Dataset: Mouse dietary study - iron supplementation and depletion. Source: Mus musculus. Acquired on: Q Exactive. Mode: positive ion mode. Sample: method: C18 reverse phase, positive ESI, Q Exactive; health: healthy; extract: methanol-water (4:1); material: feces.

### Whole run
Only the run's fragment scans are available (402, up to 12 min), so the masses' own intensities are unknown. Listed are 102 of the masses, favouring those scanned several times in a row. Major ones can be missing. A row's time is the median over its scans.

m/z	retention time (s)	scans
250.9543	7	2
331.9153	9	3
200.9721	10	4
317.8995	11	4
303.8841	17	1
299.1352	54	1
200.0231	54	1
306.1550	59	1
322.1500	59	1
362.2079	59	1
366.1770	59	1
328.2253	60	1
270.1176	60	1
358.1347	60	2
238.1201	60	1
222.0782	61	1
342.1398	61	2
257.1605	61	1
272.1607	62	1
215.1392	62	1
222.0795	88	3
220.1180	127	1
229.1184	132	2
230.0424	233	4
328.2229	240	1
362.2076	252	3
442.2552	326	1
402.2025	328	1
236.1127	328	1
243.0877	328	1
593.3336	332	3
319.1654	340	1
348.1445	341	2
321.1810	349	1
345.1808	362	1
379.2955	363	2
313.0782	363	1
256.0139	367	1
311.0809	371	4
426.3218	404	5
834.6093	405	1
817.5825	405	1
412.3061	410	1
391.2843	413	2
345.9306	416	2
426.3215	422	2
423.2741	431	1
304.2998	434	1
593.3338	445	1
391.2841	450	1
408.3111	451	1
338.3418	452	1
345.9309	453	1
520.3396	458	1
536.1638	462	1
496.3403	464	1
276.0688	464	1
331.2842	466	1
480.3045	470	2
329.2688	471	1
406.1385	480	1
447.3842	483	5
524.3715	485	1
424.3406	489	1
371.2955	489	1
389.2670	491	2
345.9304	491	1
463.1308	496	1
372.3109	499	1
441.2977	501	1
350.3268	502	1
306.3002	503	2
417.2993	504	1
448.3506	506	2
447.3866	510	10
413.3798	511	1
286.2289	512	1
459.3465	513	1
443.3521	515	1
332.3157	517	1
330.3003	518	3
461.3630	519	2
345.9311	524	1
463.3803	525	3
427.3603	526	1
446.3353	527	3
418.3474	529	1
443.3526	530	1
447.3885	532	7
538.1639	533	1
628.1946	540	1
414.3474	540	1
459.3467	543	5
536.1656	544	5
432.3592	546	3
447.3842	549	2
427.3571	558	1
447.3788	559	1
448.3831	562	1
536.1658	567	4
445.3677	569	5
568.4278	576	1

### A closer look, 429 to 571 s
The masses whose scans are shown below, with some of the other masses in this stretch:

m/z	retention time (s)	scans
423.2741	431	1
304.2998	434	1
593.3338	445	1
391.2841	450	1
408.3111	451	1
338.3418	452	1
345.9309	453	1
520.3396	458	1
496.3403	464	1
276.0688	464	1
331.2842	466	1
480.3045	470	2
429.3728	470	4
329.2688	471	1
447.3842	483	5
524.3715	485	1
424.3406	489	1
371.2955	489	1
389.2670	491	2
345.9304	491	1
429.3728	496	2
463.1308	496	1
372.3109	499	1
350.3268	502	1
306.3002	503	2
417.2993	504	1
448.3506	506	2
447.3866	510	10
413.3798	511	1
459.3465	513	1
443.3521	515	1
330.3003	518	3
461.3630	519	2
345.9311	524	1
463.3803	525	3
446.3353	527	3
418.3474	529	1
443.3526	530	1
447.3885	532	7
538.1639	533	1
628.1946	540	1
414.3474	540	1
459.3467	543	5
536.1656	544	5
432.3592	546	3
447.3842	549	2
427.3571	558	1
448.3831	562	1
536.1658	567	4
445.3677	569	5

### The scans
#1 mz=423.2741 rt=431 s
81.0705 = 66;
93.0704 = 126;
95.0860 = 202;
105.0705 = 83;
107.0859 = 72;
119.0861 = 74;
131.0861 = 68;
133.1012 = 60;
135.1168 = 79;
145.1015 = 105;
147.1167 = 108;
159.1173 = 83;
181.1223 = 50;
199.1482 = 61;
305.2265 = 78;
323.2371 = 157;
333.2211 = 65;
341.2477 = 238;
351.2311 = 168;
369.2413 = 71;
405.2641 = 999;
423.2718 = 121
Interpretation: The ion is C24H39O6+. Confidence 0.97.
Assigned peaks: 81.0705 = C6H9+; 93.0704 = C7H9+; 95.0860 = C7H11+; 105.0705 = C8H9+; 107.0859 = C8H11+; 119.0861 = C9H11+; 131.0861 = C10H11+; 133.1012 = C10H13+; 135.1168 = C10H15+; 145.1015 = C11H13+; 147.1167 = C11H15+; 159.1173 = C12H15+; 181.1223 = C11H17O2+; 199.1482 = C15H19+; 305.2265 = C23H29+; 323.2371 = C23H31O+; 333.2211 = C24H29O+; 341.2477 = C23H33O2+; 405.2641 = C24H37O5+ (H2O lost); 423.2718 = C24H39O6+ (precursor)

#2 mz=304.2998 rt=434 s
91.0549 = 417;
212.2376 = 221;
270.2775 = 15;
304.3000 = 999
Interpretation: The ion is C21H38N+. Confidence 1.00. Class: Benzene and substituted derivatives.
Assigned peaks: 91.0549 = C7H7+; 212.2376 = C14H30N+ (C7H8 lost); 304.3000 = C21H38N+ (precursor)

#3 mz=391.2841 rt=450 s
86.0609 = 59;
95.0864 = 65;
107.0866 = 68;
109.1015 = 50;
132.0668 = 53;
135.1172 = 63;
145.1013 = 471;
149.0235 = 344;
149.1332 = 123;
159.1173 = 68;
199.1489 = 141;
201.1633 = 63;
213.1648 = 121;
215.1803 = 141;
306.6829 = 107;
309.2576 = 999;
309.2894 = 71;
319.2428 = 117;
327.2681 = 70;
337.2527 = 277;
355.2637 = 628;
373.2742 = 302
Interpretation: Putatively 12-Ketolithocholic acid (C24H38O4, [M+H]+): CC(CCC(=O)O)C1CCC2C3CCC4CC(O)CCC4(C)C3CC(=O)C12C.
Assigned peaks: 95.0864 = C7H11+; 107.0866 = C8H11+; 109.1015 = C8H13+; 145.1013 = C11H13+; 149.0235 = C8H5O3+; 149.1332 = C11H17+; 159.1173 = C12H15+; 199.1489 = C15H19+; 213.1648 = C16H21+; 215.1803 = C16H23+; 309.2576 = C23H33+; 319.2428 = C24H31+; 327.2681 = C23H35O+ (CH2O2 + H2O lost); 337.2527 = C24H33O+ (3 H2O lost); 355.2637 = C24H35O2+ (2 H2O lost); 373.2742 = C24H37O3+ (H2O lost)

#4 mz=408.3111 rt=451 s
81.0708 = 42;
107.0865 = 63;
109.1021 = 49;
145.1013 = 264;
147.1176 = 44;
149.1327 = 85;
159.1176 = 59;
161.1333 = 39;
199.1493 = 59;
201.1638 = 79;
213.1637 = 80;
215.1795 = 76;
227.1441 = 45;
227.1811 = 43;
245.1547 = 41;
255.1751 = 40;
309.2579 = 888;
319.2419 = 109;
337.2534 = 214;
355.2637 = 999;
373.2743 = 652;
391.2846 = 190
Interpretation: Elutes with scan 3, and the two masses fit one molecule, C24H38O4, as [M+H]+ there and [M+NH4]+ here. C24H38O4, [M+NH4]+: 12-Ketolithocholic acid or an isomer (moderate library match). CC(CCC(=O)O)C1CCC2C3CCC4CC(O)CCC4(C)C3CC(=O)C12C.
Assigned peaks: 81.0708 = C6H9+; 107.0865 = C8H11+; 109.1021 = C8H13+; 145.1013 = C11H13+; 147.1176 = C11H15+; 149.1327 = C11H17+; 159.1176 = C12H15+; 161.1333 = C12H17+; 199.1493 = C15H19+; 201.1638 = C15H21+; 213.1637 = C16H21+; 215.1795 = C16H23+; 309.2579 = C23H33+; 337.2534 = C24H33O+; 355.2637 = C24H35O2+ (2 H2O + NH3 lost); 373.2743 = C24H37O3+ (H2O + NH3 lost); 391.2846 = C24H39O4+ (NH3 lost)

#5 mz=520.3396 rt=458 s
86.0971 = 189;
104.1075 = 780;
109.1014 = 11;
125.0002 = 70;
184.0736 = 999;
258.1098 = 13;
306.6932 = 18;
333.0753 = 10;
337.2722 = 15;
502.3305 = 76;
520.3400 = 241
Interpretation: lysophosphatidylcholine; LPC 18:2; C26H50NO7P; [M+H]+. The chain is known only by its carbons and double bonds.
Assigned peaks: 86.0971 = C5H12N+; 104.1075 = C5H14NO+; 125.0002 = C2H6O4P+; 184.0736 = C5H15NO4P+; 502.3305 = C26H49NO6P+ (H2O lost); 520.3400 = C26H51NO7P+ (precursor)

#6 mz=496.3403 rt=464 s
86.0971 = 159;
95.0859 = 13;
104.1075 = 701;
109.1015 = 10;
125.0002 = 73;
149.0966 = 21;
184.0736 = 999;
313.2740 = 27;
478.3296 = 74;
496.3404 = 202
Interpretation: Fragments are those of a lysophosphatidylcholine. Mass fits LPC 16:0, C24H50NO7P, as [M+H]+. The spectrum gives chain length, not branching or attachment site.
Assigned peaks: 86.0971 = C5H12N+; 104.1075 = C5H14NO+; 125.0002 = C2H6O4P+; 184.0736 = C5H15NO4P+; 478.3296 = C24H49NO6P+ (H2O lost); 496.3404 = C24H51NO7P+ (precursor)

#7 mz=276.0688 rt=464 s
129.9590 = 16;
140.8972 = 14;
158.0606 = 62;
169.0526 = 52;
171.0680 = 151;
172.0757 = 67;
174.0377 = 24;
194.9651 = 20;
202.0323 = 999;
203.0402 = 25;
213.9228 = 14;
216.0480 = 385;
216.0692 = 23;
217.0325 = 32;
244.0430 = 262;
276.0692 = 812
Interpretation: The ion is C14H14NO3S+. Confidence 0.99.
Assigned peaks: 158.0606 = C10H8NO+; 171.0680 = C11H9NO+•; 172.0757 = C11H10NO+; 202.0323 = C11H8NOS+ (C3H6O2 lost); 216.0480 = C12H10NOS+ (C2H4O2 lost); 244.0430 = C13H10NO2S+ (CH4O lost); 276.0692 = C14H14NO3S+ (precursor)

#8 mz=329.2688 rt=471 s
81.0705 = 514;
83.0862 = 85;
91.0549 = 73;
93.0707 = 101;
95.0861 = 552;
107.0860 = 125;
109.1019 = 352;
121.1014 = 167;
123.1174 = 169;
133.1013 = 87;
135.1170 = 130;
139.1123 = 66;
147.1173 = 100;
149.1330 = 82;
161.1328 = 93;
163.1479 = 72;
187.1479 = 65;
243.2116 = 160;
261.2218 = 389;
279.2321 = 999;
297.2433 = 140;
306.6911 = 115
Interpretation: Ion C19H37O4+, likely [M+H]+ of C19H36O4; structure open. Confidence 0.87.
Assigned peaks: 81.0705 = C6H9+; 83.0862 = C6H11+; 91.0549 = C7H7+; 93.0707 = C7H9+; 95.0861 = C7H11+; 107.0860 = C8H11+; 109.1019 = C8H13+; 121.1014 = C9H13+; 123.1174 = C9H15+; 133.1013 = C10H13+; 135.1170 = C10H15+; 139.1123 = C9H15O+; 147.1173 = C11H15+; 149.1330 = C11H17+; 161.1328 = C12H17+; 163.1479 = C12H19+; 243.2116 = C18H27+; 261.2218 = C18H29O+; 279.2321 = C18H31O2+; 297.2433 = C18H33O3+ (CH4O lost)

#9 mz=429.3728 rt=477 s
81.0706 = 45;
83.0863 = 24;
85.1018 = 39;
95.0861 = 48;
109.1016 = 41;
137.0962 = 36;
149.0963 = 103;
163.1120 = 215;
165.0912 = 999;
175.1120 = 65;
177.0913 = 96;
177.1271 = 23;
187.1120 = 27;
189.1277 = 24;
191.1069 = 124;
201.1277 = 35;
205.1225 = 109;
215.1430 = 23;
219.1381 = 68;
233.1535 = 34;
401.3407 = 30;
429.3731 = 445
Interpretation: The ion is C29H49O2+. Confidence 0.99.
Assigned peaks: 81.0706 = C6H9+; 95.0861 = C7H11+; 109.1016 = C8H13+; 149.0963 = C10H13O+; 163.1120 = C11H15O+; 165.0912 = C10H13O2+; 175.1120 = C12H15O+; 177.0913 = C11H13O2+; 191.1069 = C12H15O2+; 205.1225 = C13H17O2+; 219.1381 = C14H19O2+; 429.3731 = C29H49O2+ (precursor)

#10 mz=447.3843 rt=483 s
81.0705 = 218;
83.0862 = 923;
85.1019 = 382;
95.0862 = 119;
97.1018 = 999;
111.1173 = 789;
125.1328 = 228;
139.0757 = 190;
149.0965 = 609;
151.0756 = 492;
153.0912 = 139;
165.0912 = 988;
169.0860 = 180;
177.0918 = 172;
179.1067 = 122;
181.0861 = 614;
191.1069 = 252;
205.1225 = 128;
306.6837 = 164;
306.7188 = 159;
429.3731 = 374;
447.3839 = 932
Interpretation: The ion is C29H51O3+. Confidence 1.00.
Assigned peaks: 81.0705 = C6H9+; 83.0862 = C6H11+; 85.1019 = C6H13+; 95.0862 = C7H11+; 97.1018 = C7H13+; 111.1173 = C8H15+; 125.1328 = C9H17+; 139.0757 = C8H11O2+; 149.0965 = C10H13O+; 151.0756 = C9H11O2+; 153.0912 = C9H13O2+; 165.0912 = C10H13O2+; 169.0860 = C9H13O3+; 177.0918 = C11H13O2+; 179.1067 = C11H15O2+; 181.0861 = C10H13O3+; 191.1069 = C12H15O2+; 205.1225 = C13H17O2+; 429.3731 = C29H49O2+ (H2O lost); 447.3839 = C29H51O3+ (precursor)

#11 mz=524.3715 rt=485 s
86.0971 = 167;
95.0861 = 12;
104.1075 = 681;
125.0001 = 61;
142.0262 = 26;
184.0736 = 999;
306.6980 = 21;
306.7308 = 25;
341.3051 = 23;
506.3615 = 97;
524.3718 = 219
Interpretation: [M+H]+ of LPC 18:0, C26H54NO7P (rule-based lipid annotation).
Assigned peaks: 86.0971 = C5H12N+; 104.1075 = C5H14NO+; 125.0001 = C2H6O4P+; 184.0736 = C5H15NO4P+; 506.3615 = C26H53NO6P+ (H2O lost); 524.3718 = C26H55NO7P+ (precursor)

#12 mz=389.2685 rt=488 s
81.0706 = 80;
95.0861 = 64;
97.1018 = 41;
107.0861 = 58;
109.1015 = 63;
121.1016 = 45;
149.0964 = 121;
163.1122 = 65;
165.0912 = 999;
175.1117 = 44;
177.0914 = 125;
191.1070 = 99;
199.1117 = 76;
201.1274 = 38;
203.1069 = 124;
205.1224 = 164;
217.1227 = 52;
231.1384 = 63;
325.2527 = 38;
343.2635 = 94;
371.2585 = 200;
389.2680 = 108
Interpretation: The ion is C24H37O4+. Possibly formed in the source. Confidence 1.00.
Assigned peaks: 81.0706 = C6H9+; 95.0861 = C7H11+; 97.1018 = C7H13+; 107.0861 = C8H11+; 109.1015 = C8H13+; 121.1016 = C9H13+; 149.0964 = C10H13O+; 163.1122 = C11H15O+; 165.0912 = C10H13O2+; 175.1117 = C12H15O+; 177.0914 = C11H13O2+; 191.1070 = C12H15O2+; 199.1117 = C14H15O+; 203.1069 = C13H15O2+; 205.1224 = C13H17O2+; 217.1227 = C14H17O2+; 231.1384 = C15H19O2+; 343.2635 = C23H35O2+ (CH2O2 lost); 371.2585 = C24H35O3+ (H2O lost); 389.2680 = C24H37O4+ (precursor)

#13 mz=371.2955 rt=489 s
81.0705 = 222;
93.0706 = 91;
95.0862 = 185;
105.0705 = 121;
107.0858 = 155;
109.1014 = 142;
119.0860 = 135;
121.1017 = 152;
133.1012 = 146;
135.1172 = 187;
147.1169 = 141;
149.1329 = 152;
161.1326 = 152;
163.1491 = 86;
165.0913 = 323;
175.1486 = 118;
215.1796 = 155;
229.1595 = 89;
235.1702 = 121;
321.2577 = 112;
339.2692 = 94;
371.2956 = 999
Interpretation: The ion is C25H39O2+. Confidence 1.00.
Assigned peaks: 81.0705 = C6H9+; 93.0706 = C7H9+; 95.0862 = C7H11+; 105.0705 = C8H9+; 107.0858 = C8H11+; 109.1014 = C8H13+; 119.0860 = C9H11+; 121.1017 = C9H13+; 133.1012 = C10H13+; 135.1172 = C10H15+; 147.1169 = C11H15+; 149.1329 = C11H17+; 161.1326 = C12H17+; 163.1491 = C12H19+; 165.0913 = C10H13O2+; 175.1486 = C13H19+; 215.1796 = C16H23+; 229.1595 = C16H21O+; 235.1702 = C15H23O2+; 321.2577 = C24H33+; 339.2692 = C24H35O+ (CH4O lost); 371.2956 = C25H39O2+ (precursor)

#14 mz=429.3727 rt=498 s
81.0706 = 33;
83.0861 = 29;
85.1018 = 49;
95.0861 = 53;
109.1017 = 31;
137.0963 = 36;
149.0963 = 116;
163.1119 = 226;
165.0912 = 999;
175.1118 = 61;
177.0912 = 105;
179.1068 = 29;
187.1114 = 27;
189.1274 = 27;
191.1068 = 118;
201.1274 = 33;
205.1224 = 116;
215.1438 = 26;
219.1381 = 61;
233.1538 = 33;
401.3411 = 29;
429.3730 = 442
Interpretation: The ion is C29H49O2+. Confidence 0.98.
Assigned peaks: 85.1018 = C6H13+; 95.0861 = C7H11+; 149.0963 = C10H13O+; 163.1119 = C11H15O+; 165.0912 = C10H13O2+; 175.1118 = C12H15O+; 177.0912 = C11H13O2+; 191.1068 = C12H15O2+; 205.1224 = C13H17O2+; 219.1381 = C14H19O2+; 429.3730 = C29H49O2+ (precursor)

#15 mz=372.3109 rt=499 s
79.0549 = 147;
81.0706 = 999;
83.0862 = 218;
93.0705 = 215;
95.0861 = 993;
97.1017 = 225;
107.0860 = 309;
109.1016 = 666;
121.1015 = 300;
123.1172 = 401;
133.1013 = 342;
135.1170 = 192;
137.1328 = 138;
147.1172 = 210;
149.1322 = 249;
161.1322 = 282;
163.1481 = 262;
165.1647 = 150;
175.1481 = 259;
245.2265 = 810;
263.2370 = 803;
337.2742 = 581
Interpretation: C21H38O4, seen as [M+NH4]+: MG 18:2.
Assigned peaks: 79.0549 = C6H7+; 81.0706 = C6H9+; 83.0862 = C6H11+; 93.0705 = C7H9+; 95.0861 = C7H11+; 97.1017 = C7H13+; 107.0860 = C8H11+; 109.1016 = C8H13+; 121.1015 = C9H13+; 123.1172 = C9H15+; 133.1013 = C10H13+; 135.1170 = C10H15+; 137.1328 = C10H17+; 147.1172 = C11H15+; 149.1322 = C11H17+; 161.1322 = C12H17+; 163.1481 = C12H19+; 165.1647 = C12H21+; 175.1481 = C13H19+; 245.2265 = C18H29+; 263.2370 = C18H31O+; 337.2742 = C21H37O3+ (H2O + NH3 lost)

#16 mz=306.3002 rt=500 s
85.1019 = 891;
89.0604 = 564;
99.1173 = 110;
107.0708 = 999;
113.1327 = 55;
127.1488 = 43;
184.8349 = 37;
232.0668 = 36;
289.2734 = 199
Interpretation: Ion C17H40NO3+, likely [M+NH4]+ of C17H36O3; structure open. Confidence 0.94.
Possible structures for C17H36O3 [M+NH4]+ (probability): 2-(2-tridecoxyethoxy)ethanol, CCCCCCCCCCCCCOCCOCCO 0.16; 2-[2-(11-methyldodecoxy)ethoxy]ethanol, CC(C)CCCCCCCCCCOCCOCCO 0.08; CCC(C)CCCCCCCCCOCCOCCO (in silico) 0.03; none of these 0.73
Assigned peaks: 85.1019 = C6H13+; 99.1173 = C7H15+; 107.0708 = C4H11O3+; 113.1327 = C8H17+; 127.1488 = C9H19+

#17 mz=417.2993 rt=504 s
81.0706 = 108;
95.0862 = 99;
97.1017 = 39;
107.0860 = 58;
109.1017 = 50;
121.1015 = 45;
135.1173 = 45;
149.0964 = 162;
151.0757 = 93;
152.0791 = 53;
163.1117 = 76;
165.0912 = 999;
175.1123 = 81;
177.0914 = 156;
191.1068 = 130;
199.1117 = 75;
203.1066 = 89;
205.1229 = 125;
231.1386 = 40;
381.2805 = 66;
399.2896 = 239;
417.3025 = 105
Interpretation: The ion is C26H41O4+. Confidence 1.00. Class: Prenol lipids.
Assigned peaks: 81.0706 = C6H9+; 95.0862 = C7H11+; 107.0860 = C8H11+; 109.1017 = C8H13+; 121.1015 = C9H13+; 135.1173 = C10H15+; 149.0964 = C10H13O+; 151.0757 = C9H11O2+; 163.1117 = C11H15O+; 165.0912 = C10H13O2+; 175.1123 = C12H15O+; 177.0914 = C11H13O2+; 191.1068 = C12H15O2+; 199.1117 = C14H15O+; 203.1066 = C13H15O2+; 205.1229 = C13H17O2+; 381.2805 = C26H37O2+ (2 H2O lost); 399.2896 = C26H39O3+ (H2O lost); 417.3025 = C26H41O4+ (precursor)

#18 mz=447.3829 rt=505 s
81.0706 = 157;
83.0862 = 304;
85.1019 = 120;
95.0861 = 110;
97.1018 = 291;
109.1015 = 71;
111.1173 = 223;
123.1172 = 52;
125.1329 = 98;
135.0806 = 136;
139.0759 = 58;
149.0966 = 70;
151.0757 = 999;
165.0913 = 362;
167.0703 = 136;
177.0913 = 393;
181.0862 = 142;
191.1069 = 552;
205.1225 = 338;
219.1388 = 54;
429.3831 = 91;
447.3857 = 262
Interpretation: Ion formula probably C29H51O3+. Confidence 0.78. Class: Prenol lipids.
Assigned peaks: 81.0706 = C6H9+; 83.0862 = C6H11+; 85.1019 = C6H13+; 95.0861 = C7H11+; 97.1018 = C7H13+; 109.1015 = C8H13+; 111.1173 = C8H15+; 123.1172 = C9H15+; 125.1329 = C9H17+; 135.0806 = C9H11O+; 139.0759 = C8H11O2+; 149.0966 = C10H13O+; 151.0757 = C9H11O2+; 165.0913 = C10H13O2+; 167.0703 = C9H11O3+; 177.0913 = C11H13O2+; 181.0862 = C10H13O3+; 191.1069 = C12H15O2+; 205.1225 = C13H17O2+; 219.1388 = C14H19O2+; 447.3857 = C29H51O3+ (precursor)

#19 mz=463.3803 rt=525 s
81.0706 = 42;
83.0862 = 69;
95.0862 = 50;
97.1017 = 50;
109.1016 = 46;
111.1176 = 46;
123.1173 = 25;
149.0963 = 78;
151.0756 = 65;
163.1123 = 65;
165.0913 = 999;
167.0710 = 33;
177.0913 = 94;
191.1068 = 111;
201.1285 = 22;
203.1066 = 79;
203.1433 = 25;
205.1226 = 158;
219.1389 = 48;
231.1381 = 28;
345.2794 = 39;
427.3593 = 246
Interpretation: Ion C29H51O4+, likely [M+H]+ of C29H50O4; structure open. Confidence 0.97.
Possible structures for C29H50O4 [M+H]+ (probability): Cc1c(C)c2c(c(C)c1O)CCC(C)(CCCC(C)CCCC(C)(O)CCCC(C)(C)O)O2 0.24; Cc1c(C)c2c(c(C)c1O)CCC(C)(CCCC(C)CC(O)CC(C)CCCC(C)(C)O)O2 0.09; none of these 0.67
Assigned peaks: 81.0706 = C6H9+; 83.0862 = C6H11+; 95.0862 = C7H11+; 97.1017 = C7H13+; 109.1016 = C8H13+; 111.1176 = C8H15+; 149.0963 = C10H13O+; 151.0756 = C9H11O2+; 163.1123 = C11H15O+; 165.0913 = C10H13O2+; 177.0913 = C11H13O2+; 191.1068 = C12H15O2+; 203.1066 = C13H15O2+; 205.1226 = C13H17O2+; 219.1389 = C14H19O2+; 427.3593 = C29H47O2+ (2 H2O lost)

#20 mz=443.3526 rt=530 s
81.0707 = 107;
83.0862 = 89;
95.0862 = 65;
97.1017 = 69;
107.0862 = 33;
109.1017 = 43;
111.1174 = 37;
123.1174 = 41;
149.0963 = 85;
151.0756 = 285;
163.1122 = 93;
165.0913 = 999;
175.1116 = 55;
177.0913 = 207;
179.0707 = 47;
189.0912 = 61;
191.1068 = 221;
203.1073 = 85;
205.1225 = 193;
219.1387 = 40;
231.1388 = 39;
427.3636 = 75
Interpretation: Ion formula probably C29H47O3+. Confidence 0.89.
Assigned peaks: 81.0707 = C6H9+; 83.0862 = C6H11+; 95.0862 = C7H11+; 97.1017 = C7H13+; 109.1017 = C8H13+; 123.1174 = C9H15+; 149.0963 = C10H13O+; 151.0756 = C9H11O2+; 163.1122 = C11H15O+; 165.0913 = C10H13O2+; 175.1116 = C12H15O+; 177.0913 = C11H13O2+; 179.0707 = C10H11O3+; 189.0912 = C12H13O2+; 191.1068 = C12H15O2+; 203.1073 = C13H15O2+; 205.1225 = C13H17O2+

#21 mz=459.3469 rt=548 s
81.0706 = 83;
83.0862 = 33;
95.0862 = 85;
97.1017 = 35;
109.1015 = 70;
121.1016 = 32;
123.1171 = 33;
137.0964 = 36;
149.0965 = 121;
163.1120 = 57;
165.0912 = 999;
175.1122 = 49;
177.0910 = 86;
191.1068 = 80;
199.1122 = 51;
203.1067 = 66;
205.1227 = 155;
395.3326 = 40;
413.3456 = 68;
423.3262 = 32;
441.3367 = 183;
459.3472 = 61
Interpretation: The ion is C29H47O4+. Confidence 1.00.
Assigned peaks: 81.0706 = C6H9+; 95.0862 = C7H11+; 109.1015 = C8H13+; 149.0965 = C10H13O+; 163.1120 = C11H15O+; 165.0912 = C10H13O2+; 175.1122 = C12H15O+; 177.0910 = C11H13O2+; 191.1068 = C12H15O2+; 199.1122 = C14H15O+; 203.1067 = C13H15O2+; 205.1227 = C13H17O2+; 441.3367 = C29H45O3+ (H2O lost); 459.3472 = C29H47O4+ (precursor)

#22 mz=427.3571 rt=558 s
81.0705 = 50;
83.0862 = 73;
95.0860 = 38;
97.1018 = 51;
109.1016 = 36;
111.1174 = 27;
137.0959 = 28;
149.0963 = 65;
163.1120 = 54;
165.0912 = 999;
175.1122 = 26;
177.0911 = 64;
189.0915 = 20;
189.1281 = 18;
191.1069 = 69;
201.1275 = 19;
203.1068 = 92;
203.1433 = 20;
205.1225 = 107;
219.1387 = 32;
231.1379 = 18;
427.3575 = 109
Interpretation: The ion is C29H47O2+. Confidence 1.00. Class: Prenol lipids.
Assigned peaks: 81.0705 = C6H9+; 83.0862 = C6H11+; 97.1018 = C7H13+; 149.0963 = C10H13O+; 163.1120 = C11H15O+; 165.0912 = C10H13O2+; 177.0911 = C11H13O2+; 191.1069 = C12H15O2+; 203.1068 = C13H15O2+; 205.1225 = C13H17O2+; 427.3575 = C29H47O2+ (precursor)

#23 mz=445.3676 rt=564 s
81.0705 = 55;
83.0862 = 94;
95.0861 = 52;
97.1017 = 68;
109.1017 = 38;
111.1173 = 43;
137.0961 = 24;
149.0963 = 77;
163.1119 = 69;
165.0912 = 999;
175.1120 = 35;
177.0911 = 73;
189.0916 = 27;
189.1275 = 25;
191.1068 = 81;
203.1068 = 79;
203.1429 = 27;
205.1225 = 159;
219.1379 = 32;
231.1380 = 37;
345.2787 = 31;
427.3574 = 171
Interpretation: The ion is C29H49O3+. Confidence 1.00.
Assigned peaks: 81.0705 = C6H9+; 83.0862 = C6H11+; 95.0861 = C7H11+; 97.1017 = C7H13+; 111.1173 = C8H15+; 149.0963 = C10H13O+; 163.1119 = C11H15O+; 165.0912 = C10H13O2+; 177.0911 = C11H13O2+; 191.1068 = C12H15O2+; 203.1068 = C13H15O2+; 205.1225 = C13H17O2+; 427.3574 = C29H47O2+ (H2O lost)

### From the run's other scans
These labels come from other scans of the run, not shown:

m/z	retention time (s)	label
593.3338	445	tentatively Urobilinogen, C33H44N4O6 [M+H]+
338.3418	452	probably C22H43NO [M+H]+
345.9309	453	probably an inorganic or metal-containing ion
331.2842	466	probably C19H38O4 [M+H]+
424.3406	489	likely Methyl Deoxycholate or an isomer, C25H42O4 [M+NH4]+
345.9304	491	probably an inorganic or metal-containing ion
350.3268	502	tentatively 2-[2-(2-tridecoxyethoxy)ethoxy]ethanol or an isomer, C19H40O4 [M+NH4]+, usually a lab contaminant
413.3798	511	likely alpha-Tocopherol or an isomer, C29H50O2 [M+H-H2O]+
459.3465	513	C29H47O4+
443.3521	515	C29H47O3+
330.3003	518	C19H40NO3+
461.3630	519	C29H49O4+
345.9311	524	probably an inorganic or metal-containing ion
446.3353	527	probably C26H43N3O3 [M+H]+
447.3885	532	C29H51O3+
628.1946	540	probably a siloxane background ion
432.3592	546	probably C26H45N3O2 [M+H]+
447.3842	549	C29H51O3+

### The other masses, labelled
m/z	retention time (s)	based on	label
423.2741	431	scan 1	C24H39O6+
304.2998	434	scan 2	C21H38N+
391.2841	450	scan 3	putatively 12-Ketolithocholic acid, C24H38O4 [M+H]+
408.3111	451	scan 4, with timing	probably [M+NH4]+ of the molecule that gives 391.2841 (putatively 12-Ketolithocholic acid)
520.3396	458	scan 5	LPC 18:2, C26H50NO7P [M+H]+
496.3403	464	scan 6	LPC 16:0, C24H50NO7P [M+H]+
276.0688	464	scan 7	C14H14NO3S+
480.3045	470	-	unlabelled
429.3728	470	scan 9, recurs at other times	C29H49O2+ (perhaps background, or a peak's tail)
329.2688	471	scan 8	probably C19H36O4 [M+H]+
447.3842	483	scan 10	C29H51O3+
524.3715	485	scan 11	LPC 18:0, C26H54NO7P [M+H]+
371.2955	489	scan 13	C25H39O2+
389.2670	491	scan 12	C24H37O4+
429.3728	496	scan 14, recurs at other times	C29H49O2+ (perhaps background, or a peak's tail)
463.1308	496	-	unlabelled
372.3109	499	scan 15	putatively MG 18:2, C21H38O4 [M+NH4]+
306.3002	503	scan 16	probably C17H36O3 [M+NH4]+
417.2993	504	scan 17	C26H41O4+
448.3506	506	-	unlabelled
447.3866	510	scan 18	tentatively C29H51O3+
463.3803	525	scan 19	probably C29H50O4 [M+H]+
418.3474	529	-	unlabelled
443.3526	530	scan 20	tentatively C29H47O3+
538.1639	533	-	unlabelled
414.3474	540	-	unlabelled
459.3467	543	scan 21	C29H47O4+
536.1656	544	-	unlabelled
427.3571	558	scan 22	C29H47O2+
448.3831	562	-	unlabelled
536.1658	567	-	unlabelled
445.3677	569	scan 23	C29H49O3+

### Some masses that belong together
- At 450 s, 2 masses probably come from one molecule, putatively 12-Ketolithocholic acid (C24H38O4): 391.2841 [M+H]+ and 408.3111 [M+NH4]+.